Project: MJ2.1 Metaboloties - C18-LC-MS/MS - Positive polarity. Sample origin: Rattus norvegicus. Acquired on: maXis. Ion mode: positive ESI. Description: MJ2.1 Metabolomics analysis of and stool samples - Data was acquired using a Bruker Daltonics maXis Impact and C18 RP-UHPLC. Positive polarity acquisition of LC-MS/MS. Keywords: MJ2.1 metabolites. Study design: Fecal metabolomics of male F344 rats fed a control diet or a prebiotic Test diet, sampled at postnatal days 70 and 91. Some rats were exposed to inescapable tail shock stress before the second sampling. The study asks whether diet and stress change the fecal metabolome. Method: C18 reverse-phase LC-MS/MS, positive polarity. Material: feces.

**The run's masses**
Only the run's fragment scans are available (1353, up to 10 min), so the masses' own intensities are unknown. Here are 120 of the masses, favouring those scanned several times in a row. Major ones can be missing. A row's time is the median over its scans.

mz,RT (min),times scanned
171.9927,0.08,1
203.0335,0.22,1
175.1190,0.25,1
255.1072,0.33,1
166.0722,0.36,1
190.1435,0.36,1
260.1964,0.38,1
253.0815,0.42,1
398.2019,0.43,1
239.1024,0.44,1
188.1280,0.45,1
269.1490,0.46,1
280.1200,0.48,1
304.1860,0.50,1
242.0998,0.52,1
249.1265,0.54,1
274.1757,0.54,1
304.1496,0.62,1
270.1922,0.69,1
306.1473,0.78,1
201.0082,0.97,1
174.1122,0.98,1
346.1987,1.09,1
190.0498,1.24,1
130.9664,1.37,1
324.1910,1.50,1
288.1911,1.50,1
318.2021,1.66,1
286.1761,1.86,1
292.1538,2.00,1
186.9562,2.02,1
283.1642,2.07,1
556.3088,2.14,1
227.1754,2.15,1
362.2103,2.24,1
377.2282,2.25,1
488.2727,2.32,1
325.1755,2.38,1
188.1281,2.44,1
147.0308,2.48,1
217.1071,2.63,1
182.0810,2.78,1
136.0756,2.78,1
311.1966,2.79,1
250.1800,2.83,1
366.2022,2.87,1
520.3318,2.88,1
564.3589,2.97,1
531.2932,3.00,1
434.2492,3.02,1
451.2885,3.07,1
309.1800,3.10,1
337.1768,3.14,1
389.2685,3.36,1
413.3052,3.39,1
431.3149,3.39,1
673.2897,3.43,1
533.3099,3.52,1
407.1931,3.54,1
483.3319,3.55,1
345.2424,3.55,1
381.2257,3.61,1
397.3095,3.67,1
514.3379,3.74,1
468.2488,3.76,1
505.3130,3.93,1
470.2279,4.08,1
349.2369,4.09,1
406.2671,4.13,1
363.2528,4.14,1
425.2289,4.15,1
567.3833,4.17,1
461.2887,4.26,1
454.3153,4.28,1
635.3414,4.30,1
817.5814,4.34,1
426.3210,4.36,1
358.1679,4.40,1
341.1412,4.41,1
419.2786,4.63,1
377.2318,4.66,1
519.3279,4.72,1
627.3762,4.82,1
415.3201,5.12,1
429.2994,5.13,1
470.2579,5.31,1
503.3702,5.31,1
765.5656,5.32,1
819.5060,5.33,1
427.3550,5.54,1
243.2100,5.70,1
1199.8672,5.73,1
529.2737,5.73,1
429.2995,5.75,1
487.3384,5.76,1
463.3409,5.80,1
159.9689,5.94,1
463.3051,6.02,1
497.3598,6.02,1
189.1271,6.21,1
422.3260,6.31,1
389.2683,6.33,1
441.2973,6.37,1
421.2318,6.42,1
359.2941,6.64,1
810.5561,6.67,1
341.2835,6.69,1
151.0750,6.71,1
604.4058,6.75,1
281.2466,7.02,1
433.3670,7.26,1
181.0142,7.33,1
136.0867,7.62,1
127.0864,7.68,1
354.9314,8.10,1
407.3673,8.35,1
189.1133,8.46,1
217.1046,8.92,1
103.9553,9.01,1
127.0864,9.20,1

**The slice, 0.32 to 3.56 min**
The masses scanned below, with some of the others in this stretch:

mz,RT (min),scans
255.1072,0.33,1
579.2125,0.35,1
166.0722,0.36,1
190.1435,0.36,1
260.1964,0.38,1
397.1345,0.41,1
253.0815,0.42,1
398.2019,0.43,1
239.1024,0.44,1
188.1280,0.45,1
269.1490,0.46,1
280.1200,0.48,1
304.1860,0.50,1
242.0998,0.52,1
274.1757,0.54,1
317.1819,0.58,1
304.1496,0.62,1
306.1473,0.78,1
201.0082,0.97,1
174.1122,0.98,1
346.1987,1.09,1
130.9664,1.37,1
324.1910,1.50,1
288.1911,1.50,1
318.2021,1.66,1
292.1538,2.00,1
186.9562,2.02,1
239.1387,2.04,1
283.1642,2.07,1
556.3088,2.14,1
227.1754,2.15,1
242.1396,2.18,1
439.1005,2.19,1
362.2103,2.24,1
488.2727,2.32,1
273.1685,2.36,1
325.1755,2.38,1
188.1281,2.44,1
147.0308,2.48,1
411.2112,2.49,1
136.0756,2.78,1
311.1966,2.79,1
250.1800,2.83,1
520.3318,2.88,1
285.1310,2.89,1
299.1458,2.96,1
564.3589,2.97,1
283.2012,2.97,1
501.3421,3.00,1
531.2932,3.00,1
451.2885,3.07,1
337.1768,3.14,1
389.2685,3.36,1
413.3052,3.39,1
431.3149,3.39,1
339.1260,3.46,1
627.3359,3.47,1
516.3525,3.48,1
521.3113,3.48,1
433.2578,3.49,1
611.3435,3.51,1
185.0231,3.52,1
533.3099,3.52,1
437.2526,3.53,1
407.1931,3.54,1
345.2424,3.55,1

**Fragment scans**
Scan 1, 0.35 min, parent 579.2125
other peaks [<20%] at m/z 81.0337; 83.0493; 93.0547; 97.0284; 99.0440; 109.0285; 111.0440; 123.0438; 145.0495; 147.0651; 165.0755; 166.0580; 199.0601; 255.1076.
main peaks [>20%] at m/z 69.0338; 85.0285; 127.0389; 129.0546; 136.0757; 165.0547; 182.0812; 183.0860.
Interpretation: C21H39O18+; most likely C21H38O18 as [M+H]+. No structure assigned. (p = 0.93).
Fragment ions:
  69.0338 C4H5O+
  81.0337 C5H5O+
  83.0493 C5H7O+
  85.0285 C4H5O2+
  93.0547 C3H9O3+
  97.0284 C5H5O2+
  99.0440 C5H7O2+
  109.0285 C6H5O2+
  111.0440 C6H7O2+
  123.0438 C7H7O2+
  127.0389 C6H7O3+
  129.0546 C6H9O3+
  145.0495 C6H9O4+
  147.0651 C6H11O4+
  165.0547 C9H9O3+
  165.0755 C6H13O5+
  183.0860 C6H15O6+
  199.0601 C9H11O5+
  255.1076 C9H19O8+

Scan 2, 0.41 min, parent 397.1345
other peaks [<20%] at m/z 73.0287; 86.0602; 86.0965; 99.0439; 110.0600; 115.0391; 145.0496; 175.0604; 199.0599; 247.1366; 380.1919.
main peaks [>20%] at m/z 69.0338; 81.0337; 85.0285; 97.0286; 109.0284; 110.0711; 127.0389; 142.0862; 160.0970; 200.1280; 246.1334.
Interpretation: Tentative formulas, best first: C16H21N4O8+ 0.52. The first would be C16H20N4O8 as [M+H]+. Assuming C16H21N4O8+: fragment formulas: 200.1280 C10H18NO3+, 199.0599 C9H11O5+, 175.0604 C7H11O5+, 160.0970 C7H14NO3+, 145.0496 C6H9O4+, 142.0862 C7H12NO2+, 127.0389 C6H7O3+, 115.0391 C5H7O3+, 110.0711 C5H8N3+, 110.0600 C6H8NO+, 109.0284 C6H5O2+, 99.0439 C5H7O2+, 97.0286 C5H5O2+, 86.0965 C5H12N+, 86.0602 C4H8NO+, 85.0285 C4H5O2+, 81.0337 C5H5O+, 73.0287 C3H5O2+, 69.0338 C4H5O+. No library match.

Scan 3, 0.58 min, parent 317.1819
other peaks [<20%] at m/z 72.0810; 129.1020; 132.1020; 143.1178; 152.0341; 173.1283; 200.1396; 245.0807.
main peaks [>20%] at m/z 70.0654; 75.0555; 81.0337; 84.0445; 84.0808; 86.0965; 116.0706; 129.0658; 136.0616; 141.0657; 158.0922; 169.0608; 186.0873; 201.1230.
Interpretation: C13H25N4O5+; most likely C13H24N4O5 as [M+H]+. No structure assigned. (p = 0.88).
Fragment ions:
  70.0654 C4H8N+
  72.0810 C4H10N+
  75.0555 C2H7N2O+
  81.0337 C5H5O+
  84.0445 C4H6NO+
  84.0808 C5H10N+
  86.0965 C5H12N+
  116.0706 C5H10NO2+
  129.0658 C5H9N2O2+
  129.1020 C6H13N2O+
  132.1020 C6H14NO2+
  141.0657 C6H9N2O2+
  143.1178 C7H15N2O+
  152.0341 C7H6NO3+
  158.0922 C6H12N3O2+
  169.0608 C7H9N2O3+
  173.1283 C8H17N2O2+
  186.0873 C7H12N3O3+
  200.1396 C9H18N3O2+
  201.1230 C9H17N2O3+

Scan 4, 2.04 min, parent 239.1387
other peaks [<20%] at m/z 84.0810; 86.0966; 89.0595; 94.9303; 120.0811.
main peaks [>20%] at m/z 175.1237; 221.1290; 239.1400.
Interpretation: C12H19N2O3+; most likely C12H18N2O3 as [M+H]+. No structure assigned. (p = 0.82).
Fragment ions:
  84.0810 C5H10N+
  86.0966 C5H12N+
  120.0811 C8H10N+
  175.1237 C11H15N2+ (loss of CH2O2 + H2O)
  221.1290 C12H17N2O2+ (loss of H2O)
  239.1400 C12H19N2O3+ precursor

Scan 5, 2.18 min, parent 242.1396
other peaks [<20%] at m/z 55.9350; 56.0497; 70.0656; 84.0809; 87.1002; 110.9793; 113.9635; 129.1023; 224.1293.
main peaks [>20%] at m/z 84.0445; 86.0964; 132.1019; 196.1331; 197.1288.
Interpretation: Mass differences fit CH2O2 to 196.1331. Small ions: 132.1019 C6H14NO2+, 86.0964 C5H12N+, 84.0809 C5H10N+, 84.0445 C4H6NO+, 70.0656 C4H8N+. Commonly read as 86.0964 (leucine or isoleucine immonium), 84.0445 (glutamate or glutamine fragment), though other structures fit. No confident formula. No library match.

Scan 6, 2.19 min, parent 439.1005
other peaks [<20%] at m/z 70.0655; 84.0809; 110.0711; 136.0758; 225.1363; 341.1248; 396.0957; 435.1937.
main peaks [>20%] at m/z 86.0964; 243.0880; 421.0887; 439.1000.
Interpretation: Tentatively Cc1cc2nc3c(O)nc(=O)nc-3n(CC(O)C(O)C3COP(=O)(O)O3)c2cc1C (C17H19N4O8P, [M+H]+). (p = 0.60). Class: Pteridines and derivatives.
Chance of each structure for C17H19N4O8P [M+H]+:
  Cc1cc2nc3c(O)nc(=O)nc-3n(CC(O)C(O)C3COP(=O)(O)O3)c2cc1C, p=0.60
  something else, p=0.40
Fragment ions:
  70.0655 C4H8N+
  84.0809 C5H10N+
  86.0964 C5H12N+
  110.0711 C5H8N3+
  136.0758 C8H10NO+
  243.0880 C12H11N4O2+
  341.1248 C17H17N4O4+ (loss of H3PO4)
  396.0957 C16H19N3O7P+ (loss of HNCO)
  439.1000 C17H20N4O8P+ precursor

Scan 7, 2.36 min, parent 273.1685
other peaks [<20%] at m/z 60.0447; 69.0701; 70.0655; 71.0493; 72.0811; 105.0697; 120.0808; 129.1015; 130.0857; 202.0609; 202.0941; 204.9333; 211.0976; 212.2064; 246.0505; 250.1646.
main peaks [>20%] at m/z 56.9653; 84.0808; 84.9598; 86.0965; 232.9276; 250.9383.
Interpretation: Small ions: 120.0808 C8H10N+, 105.0697 C8H9+, 86.0965 C5H12N+, 84.0808 C5H10N+, 72.0811 C4H10N+, 71.0493 C4H7O+, 70.0655 C4H8N+, 69.0701 C5H9+, 60.0447 C2H6NO+. Commonly read as 86.0965 (leucine or isoleucine immonium), 84.0808 (lysine or pipecolate immonium), though other structures fit. No confident formula. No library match.

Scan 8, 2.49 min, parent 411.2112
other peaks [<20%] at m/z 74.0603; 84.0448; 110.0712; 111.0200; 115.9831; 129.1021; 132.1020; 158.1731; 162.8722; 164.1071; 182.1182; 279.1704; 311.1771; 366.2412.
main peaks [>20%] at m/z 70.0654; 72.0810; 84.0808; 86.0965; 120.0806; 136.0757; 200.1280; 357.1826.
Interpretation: Small ions: 164.1071 C10H14NO+, 136.0757 C8H10NO+, 132.1020 C6H14NO2+, 129.1021 C6H13N2O+, 120.0806 C8H10N+, 110.0712 C5H8N3+, 86.0965 C5H12N+, 84.0808 C5H10N+, 84.0448 C4H6NO+, 74.0603 C3H8NO+, 72.0810 C4H10N+, 70.0654 C4H8N+. Commonly read as 136.0757 (tyrosine immonium), 120.0806 (phenylalanine immonium), 110.0712 (histidine immonium), though other structures fit. No confident formula. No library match.

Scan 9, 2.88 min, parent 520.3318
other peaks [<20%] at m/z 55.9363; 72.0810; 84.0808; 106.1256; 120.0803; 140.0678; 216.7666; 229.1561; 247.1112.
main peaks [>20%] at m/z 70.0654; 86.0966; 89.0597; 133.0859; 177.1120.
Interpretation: Tentative composition C22H50NO12+. (p = 0.81). Class: Organooxygen compounds.
Fragment ions:
  89.0597 C4H9O2+
  133.0859 C6H13O3+
  177.1120 C8H17O4+
  247.1112 C18H15O+

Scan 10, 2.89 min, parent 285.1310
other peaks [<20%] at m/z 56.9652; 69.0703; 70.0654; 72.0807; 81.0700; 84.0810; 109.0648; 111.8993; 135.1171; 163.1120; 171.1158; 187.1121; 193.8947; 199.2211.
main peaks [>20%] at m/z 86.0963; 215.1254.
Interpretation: Small ions: 135.1171 C10H15+, 109.0648 C7H9O+, 86.0963 C5H12N+, 84.0810 C5H10N+, 81.0700 C6H9+, 72.0807 C4H10N+, 70.0654 C4H8N+, 69.0703 C5H9+. Commonly read as 86.0963 (leucine or isoleucine immonium), 84.0810 (lysine or pipecolate immonium), though other structures fit. No confident formula. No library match.

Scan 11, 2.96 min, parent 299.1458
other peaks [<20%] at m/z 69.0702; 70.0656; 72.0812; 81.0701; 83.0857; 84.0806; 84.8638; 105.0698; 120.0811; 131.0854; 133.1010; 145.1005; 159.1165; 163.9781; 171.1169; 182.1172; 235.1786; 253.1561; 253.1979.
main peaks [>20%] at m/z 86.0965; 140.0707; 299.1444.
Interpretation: Small ions: 171.1169 C13H15+, 159.1165 C12H15+, 145.1005 C11H13+, 133.1010 C10H13+, 131.0854 C10H11+, 105.0698 C8H9+, 86.0965 C5H12N+, 84.0806 C5H10N+, 83.0857 C6H11+, 81.0701 C6H9+, 72.0812 C4H10N+, 70.0656 C4H8N+, 69.0702 C5H9+. Commonly read as 86.0965 (leucine or isoleucine immonium), though other structures fit. No confident formula. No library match.

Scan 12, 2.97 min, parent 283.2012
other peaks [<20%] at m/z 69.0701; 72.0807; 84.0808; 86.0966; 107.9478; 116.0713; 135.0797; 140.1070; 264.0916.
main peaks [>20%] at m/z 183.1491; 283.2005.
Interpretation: Tentative composition C15H27N2O3+. (p = 0.65).
Fragment ions:
  69.0701 C5H9+
  72.0807 C4H10N+
  84.0808 C5H10N+
  86.0966 C5H12N+
  116.0713 C5H10NO2+
  135.0797 C9H11O+
  140.1070 C8H14NO+
  183.1491 C10H19N2O+
  283.2005 C15H27N2O3+ precursor

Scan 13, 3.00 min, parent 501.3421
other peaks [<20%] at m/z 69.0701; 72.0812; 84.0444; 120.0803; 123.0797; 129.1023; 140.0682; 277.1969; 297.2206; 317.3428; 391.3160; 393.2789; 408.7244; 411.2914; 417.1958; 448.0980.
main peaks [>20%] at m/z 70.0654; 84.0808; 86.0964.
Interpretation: Tentative composition C28H45N4O4+. (p = 0.74).
Chance of each structure for C28H46N4O5 [M+H-H2O]+:
  COC(=O)C(Cc1ccccc1)NC(=O)C(CC(C)C)NC(=O)C(CC(C)C)NC(=O)C(N)CC(C)C, p=0.11
  something else, p=0.89
Fragment ions:
  69.0701 C5H9+
  70.0654 C4H8N+
  72.0812 C4H10N+
  84.0444 C4H6NO+
  84.0808 C5H10N+
  86.0964 C5H12N+
  120.0803 C8H10N+
  123.0797 C8H11O+
  129.1023 C6H13N2O+
  297.2206 C21H29O+

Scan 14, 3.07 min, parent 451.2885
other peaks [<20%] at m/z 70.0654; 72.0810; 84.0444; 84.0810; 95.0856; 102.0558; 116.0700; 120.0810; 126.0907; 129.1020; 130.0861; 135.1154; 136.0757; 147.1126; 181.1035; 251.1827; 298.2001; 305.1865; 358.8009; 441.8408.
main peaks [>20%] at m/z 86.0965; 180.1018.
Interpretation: Small ions: 147.1126 C6H15N2O2+, 86.0965 C5H12N+, 84.0810 C5H10N+, 72.0810 C4H10N+, 70.0654 C4H8N+. Commonly read as 86.0965 (leucine or isoleucine immonium), though other structures fit. No confident formula. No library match.

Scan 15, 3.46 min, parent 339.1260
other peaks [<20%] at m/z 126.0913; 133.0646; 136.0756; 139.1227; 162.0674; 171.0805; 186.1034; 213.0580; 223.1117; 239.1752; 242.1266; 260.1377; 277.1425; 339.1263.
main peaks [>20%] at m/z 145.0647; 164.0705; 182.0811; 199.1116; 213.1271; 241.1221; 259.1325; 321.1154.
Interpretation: Tentative composition C17H23O5S+. This ion alone may not settle the call. (p = 0.69).
Fragment ions:
  133.0646 C9H9O+
  145.0647 C10H9O+
  171.0805 C12H11O+
  186.1034 C13H14O+•
  199.1116 C14H15O+
  213.0580 C10H13O3S+
  213.1271 C15H17O+
  223.1117 C16H15O+
  241.1221 C16H17O2+
  259.1325 C16H19O3+ (loss of CH4O2S)
  277.1425 C16H21O4+ (loss of CH2OS)
  321.1154 C17H21O4S+ (loss of H2O)
  339.1263 C17H23O5S+ precursor

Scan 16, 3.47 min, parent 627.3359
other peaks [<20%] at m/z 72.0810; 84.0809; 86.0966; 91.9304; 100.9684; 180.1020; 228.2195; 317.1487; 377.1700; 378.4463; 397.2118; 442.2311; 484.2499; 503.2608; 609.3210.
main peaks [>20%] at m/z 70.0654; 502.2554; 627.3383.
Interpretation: C33H47N4O8+; most likely C33H46N4O8 as [M+H]+. No structure assigned. A better scan would help confirm this. (p = 0.79).
Fragment ions:
  70.0654 C4H8N+
  72.0810 C4H10N+
  84.0809 C5H10N+
  86.0966 C5H12N+
  180.1020 C10H14NO2+
  317.1487 C17H21N2O4+
  377.1700 C19H25N2O6+
  397.2118 C23H29N2O4+
  442.2311 C21H34N2O8+•
  484.2499 C31H34NO4+
  502.2554 C26H36N3O7+
  627.3383 C33H47N4O8+ precursor

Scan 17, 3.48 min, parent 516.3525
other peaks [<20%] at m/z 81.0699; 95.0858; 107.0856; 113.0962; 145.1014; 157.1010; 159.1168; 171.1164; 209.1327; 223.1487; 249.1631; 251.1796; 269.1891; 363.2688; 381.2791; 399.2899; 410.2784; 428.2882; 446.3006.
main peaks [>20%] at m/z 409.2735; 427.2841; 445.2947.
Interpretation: C27H50NO8+; most likely C27H46O8 as [M+NH4]+. No structure assigned. (p = 0.88). Class: Steroids and steroid derivatives.
Fragment ions:
  81.0699 C6H9+
  95.0858 C7H11+
  113.0962 C7H13O+
  157.1010 C12H13+
  159.1168 C12H15+
  209.1327 C16H17+
  223.1487 C17H19+
  251.1796 C19H23+
  269.1891 C19H25O+
  381.2791 C26H37O2+
  399.2899 C26H39O3+
  427.2841 C27H39O4+
  445.2947 C27H41O5+

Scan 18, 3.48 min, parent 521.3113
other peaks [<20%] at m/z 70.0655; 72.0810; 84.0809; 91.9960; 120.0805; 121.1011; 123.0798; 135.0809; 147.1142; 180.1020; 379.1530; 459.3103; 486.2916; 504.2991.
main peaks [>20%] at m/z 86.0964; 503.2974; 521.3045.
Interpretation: Small ions: 135.0809 C9H11O+, 121.1011 C9H13+, 120.0805 C8H10N+, 86.0964 C5H12N+, 84.0809 C5H10N+, 72.0810 C4H10N+, 70.0655 C4H8N+. Commonly read as 120.0805 (phenylalanine immonium), 86.0964 (leucine or isoleucine immonium), though other structures fit. No confident formula. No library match.

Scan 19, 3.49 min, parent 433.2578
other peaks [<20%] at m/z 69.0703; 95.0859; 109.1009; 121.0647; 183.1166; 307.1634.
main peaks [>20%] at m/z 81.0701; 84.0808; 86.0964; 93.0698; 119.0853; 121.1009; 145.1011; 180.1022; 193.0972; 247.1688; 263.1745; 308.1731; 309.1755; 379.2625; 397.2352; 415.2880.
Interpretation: Small ions: 145.1011 C11H13+, 121.1009 C9H13+, 121.0647 C8H9O+, 119.0853 C9H11+, 109.1009 C8H13+, 95.0859 C7H11+, 93.0698 C7H9+, 86.0964 C5H12N+, 84.0808 C5H10N+, 81.0701 C6H9+, 69.0703 C5H9+. Commonly read as 86.0964 (leucine or isoleucine immonium), 84.0808 (lysine or pipecolate immonium), though other structures fit. No confident formula. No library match.

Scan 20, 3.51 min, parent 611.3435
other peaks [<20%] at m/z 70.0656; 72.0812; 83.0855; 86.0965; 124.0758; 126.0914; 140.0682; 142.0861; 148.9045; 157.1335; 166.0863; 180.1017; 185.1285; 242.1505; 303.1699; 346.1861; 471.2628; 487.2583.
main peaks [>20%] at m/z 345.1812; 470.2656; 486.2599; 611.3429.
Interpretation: C33H47N4O7+; most likely C33H46N4O7 as [M+H]+. No structure assigned. (p = 0.87). Class: Tetrapyrroles and derivatives.
Chance of each structure for C33H46N4O7 [M+H]+:
  CCC1C(C=C2NC(Cc3[nH]c(CC4NC(=O)C(C(C)O)=C4C)c(C)c3CCC(=O)O)=C(CCC(=O)O)C2C)NC(=O)C1C, p=0.09
  CCC1C(CC2=NC(Cc3[nH]c(CC4NC(=O)C(CCO)=C4C)c(C)c3CCC(=O)O)C(CCC(=O)O)=C2C)NC(=O)C1C (in silico), p=0.07
  CCC1=C(C)C(Cc2[nH]c(Cc3[nH]c(CC4NC(=O)C(C)C4CCO)c(C)c3CCC(=O)O)c(CCC(=O)O)c2C)NC1=O (in silico), p=0.04
  something else, p=0.80
Fragment ions:
  70.0656 C4H8N+
  86.0965 C5H12N+
  124.0758 C7H10NO+
  142.0861 C7H12NO2+
  166.0863 C9H12NO2+
  180.1017 C10H14NO2+
  303.1699 C17H23N2O3+
  345.1812 C19H25N2O4+
  470.2656 C26H36N3O5+
  471.2628 C30H35N2O3+
  486.2599 C26H36N3O6+
  611.3429 C33H47N4O7+ precursor

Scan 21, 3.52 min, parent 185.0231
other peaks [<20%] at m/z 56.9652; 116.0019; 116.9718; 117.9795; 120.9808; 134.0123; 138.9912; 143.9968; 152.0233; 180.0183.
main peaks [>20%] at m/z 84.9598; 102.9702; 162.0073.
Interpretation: Likely calcium adduct ion: CaC5H9N2O3+. (p = 0.93)

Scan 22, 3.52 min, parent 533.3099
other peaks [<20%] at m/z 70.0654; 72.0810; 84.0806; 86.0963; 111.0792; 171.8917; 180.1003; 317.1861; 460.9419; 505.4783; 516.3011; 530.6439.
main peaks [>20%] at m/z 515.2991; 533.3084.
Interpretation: Mass differences fit H2O to 515.2991. Small ions: 86.0963 C5H12N+, 84.0806 C5H10N+, 72.0810 C4H10N+, 70.0654 C4H8N+. Commonly read as 86.0963 (leucine or isoleucine immonium), 70.0654 (proline immonium), though other structures fit. No confident formula. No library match.

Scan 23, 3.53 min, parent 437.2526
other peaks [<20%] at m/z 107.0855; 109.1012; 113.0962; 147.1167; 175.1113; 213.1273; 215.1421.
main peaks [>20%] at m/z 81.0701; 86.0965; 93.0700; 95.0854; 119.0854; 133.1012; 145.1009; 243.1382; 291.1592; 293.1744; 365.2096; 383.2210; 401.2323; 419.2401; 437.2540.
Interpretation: Mass differences fit 2 H2O to 401.2323, 3 H2O to 383.2210. Small ions: 147.1167 C11H15+, 145.1009 C11H13+, 133.1012 C10H13+, 119.0854 C9H11+, 113.0962 C7H13O+, 109.1012 C8H13+, 107.0855 C8H11+, 95.0854 C7H11+, 93.0700 C7H9+, 86.0965 C5H12N+, 81.0701 C6H9+. Commonly read as 86.0965 (leucine or isoleucine immonium), though other structures fit. No confident formula. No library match.

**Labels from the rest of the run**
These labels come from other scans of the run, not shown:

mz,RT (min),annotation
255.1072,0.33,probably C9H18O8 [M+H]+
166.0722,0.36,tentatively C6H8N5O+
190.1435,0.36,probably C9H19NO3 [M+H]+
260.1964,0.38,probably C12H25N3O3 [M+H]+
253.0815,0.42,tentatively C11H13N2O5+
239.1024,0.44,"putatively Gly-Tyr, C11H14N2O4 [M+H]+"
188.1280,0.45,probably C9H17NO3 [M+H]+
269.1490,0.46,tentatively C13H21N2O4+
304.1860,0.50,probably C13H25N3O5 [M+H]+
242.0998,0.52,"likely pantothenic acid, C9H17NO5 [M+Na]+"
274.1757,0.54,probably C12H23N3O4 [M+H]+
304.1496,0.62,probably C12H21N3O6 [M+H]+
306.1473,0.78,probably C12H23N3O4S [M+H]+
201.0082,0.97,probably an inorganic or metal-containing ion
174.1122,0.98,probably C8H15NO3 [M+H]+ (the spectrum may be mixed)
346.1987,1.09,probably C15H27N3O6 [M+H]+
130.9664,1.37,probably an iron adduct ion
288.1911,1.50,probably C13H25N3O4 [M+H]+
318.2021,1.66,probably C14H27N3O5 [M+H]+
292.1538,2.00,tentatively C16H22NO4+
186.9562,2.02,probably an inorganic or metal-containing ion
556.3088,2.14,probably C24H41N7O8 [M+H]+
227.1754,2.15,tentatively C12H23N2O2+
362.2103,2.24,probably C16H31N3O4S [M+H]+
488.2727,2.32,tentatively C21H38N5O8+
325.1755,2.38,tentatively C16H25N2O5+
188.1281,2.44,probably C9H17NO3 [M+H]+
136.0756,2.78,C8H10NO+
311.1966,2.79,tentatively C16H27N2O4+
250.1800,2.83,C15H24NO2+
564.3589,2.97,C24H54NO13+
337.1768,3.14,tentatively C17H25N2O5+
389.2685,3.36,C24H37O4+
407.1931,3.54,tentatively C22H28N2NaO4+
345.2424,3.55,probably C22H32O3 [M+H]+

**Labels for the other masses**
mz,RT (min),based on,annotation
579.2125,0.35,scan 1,probably C21H38O18 [M+H]+
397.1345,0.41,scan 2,unassigned
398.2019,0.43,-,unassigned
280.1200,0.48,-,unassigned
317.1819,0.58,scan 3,probably C13H24N4O5 [M+H]+
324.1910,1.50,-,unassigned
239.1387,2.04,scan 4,probably C12H18N2O3 [M+H]+
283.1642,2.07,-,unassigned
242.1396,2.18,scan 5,unassigned
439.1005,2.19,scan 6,"tentatively Cc1cc2nc3c(O)nc(=O)nc-3n(CC(O)C(O)C3COP(=O)(O)O3)c2cc1C, C17H19N4O8P [M+H]+"
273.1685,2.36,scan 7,unassigned
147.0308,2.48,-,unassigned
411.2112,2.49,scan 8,unassigned
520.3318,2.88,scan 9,tentatively C22H50NO12+
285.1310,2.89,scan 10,unassigned
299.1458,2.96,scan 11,unassigned
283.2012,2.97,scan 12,tentatively C15H27N2O3+
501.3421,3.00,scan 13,tentatively C28H45N4O4+
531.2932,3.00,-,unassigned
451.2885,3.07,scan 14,unassigned
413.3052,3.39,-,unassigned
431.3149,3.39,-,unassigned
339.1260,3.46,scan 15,tentatively C17H23O5S+
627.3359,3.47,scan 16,probably C33H46N4O8 [M+H]+
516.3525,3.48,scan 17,probably C27H46O8 [M+NH4]+
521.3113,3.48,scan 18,unassigned
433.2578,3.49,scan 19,unassigned
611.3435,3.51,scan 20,probably C33H46N4O7 [M+H]+
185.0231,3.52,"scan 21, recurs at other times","probably a calcium adduct ion (perhaps background, or a peak's tail)"
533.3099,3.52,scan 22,unassigned
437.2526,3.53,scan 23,unassigned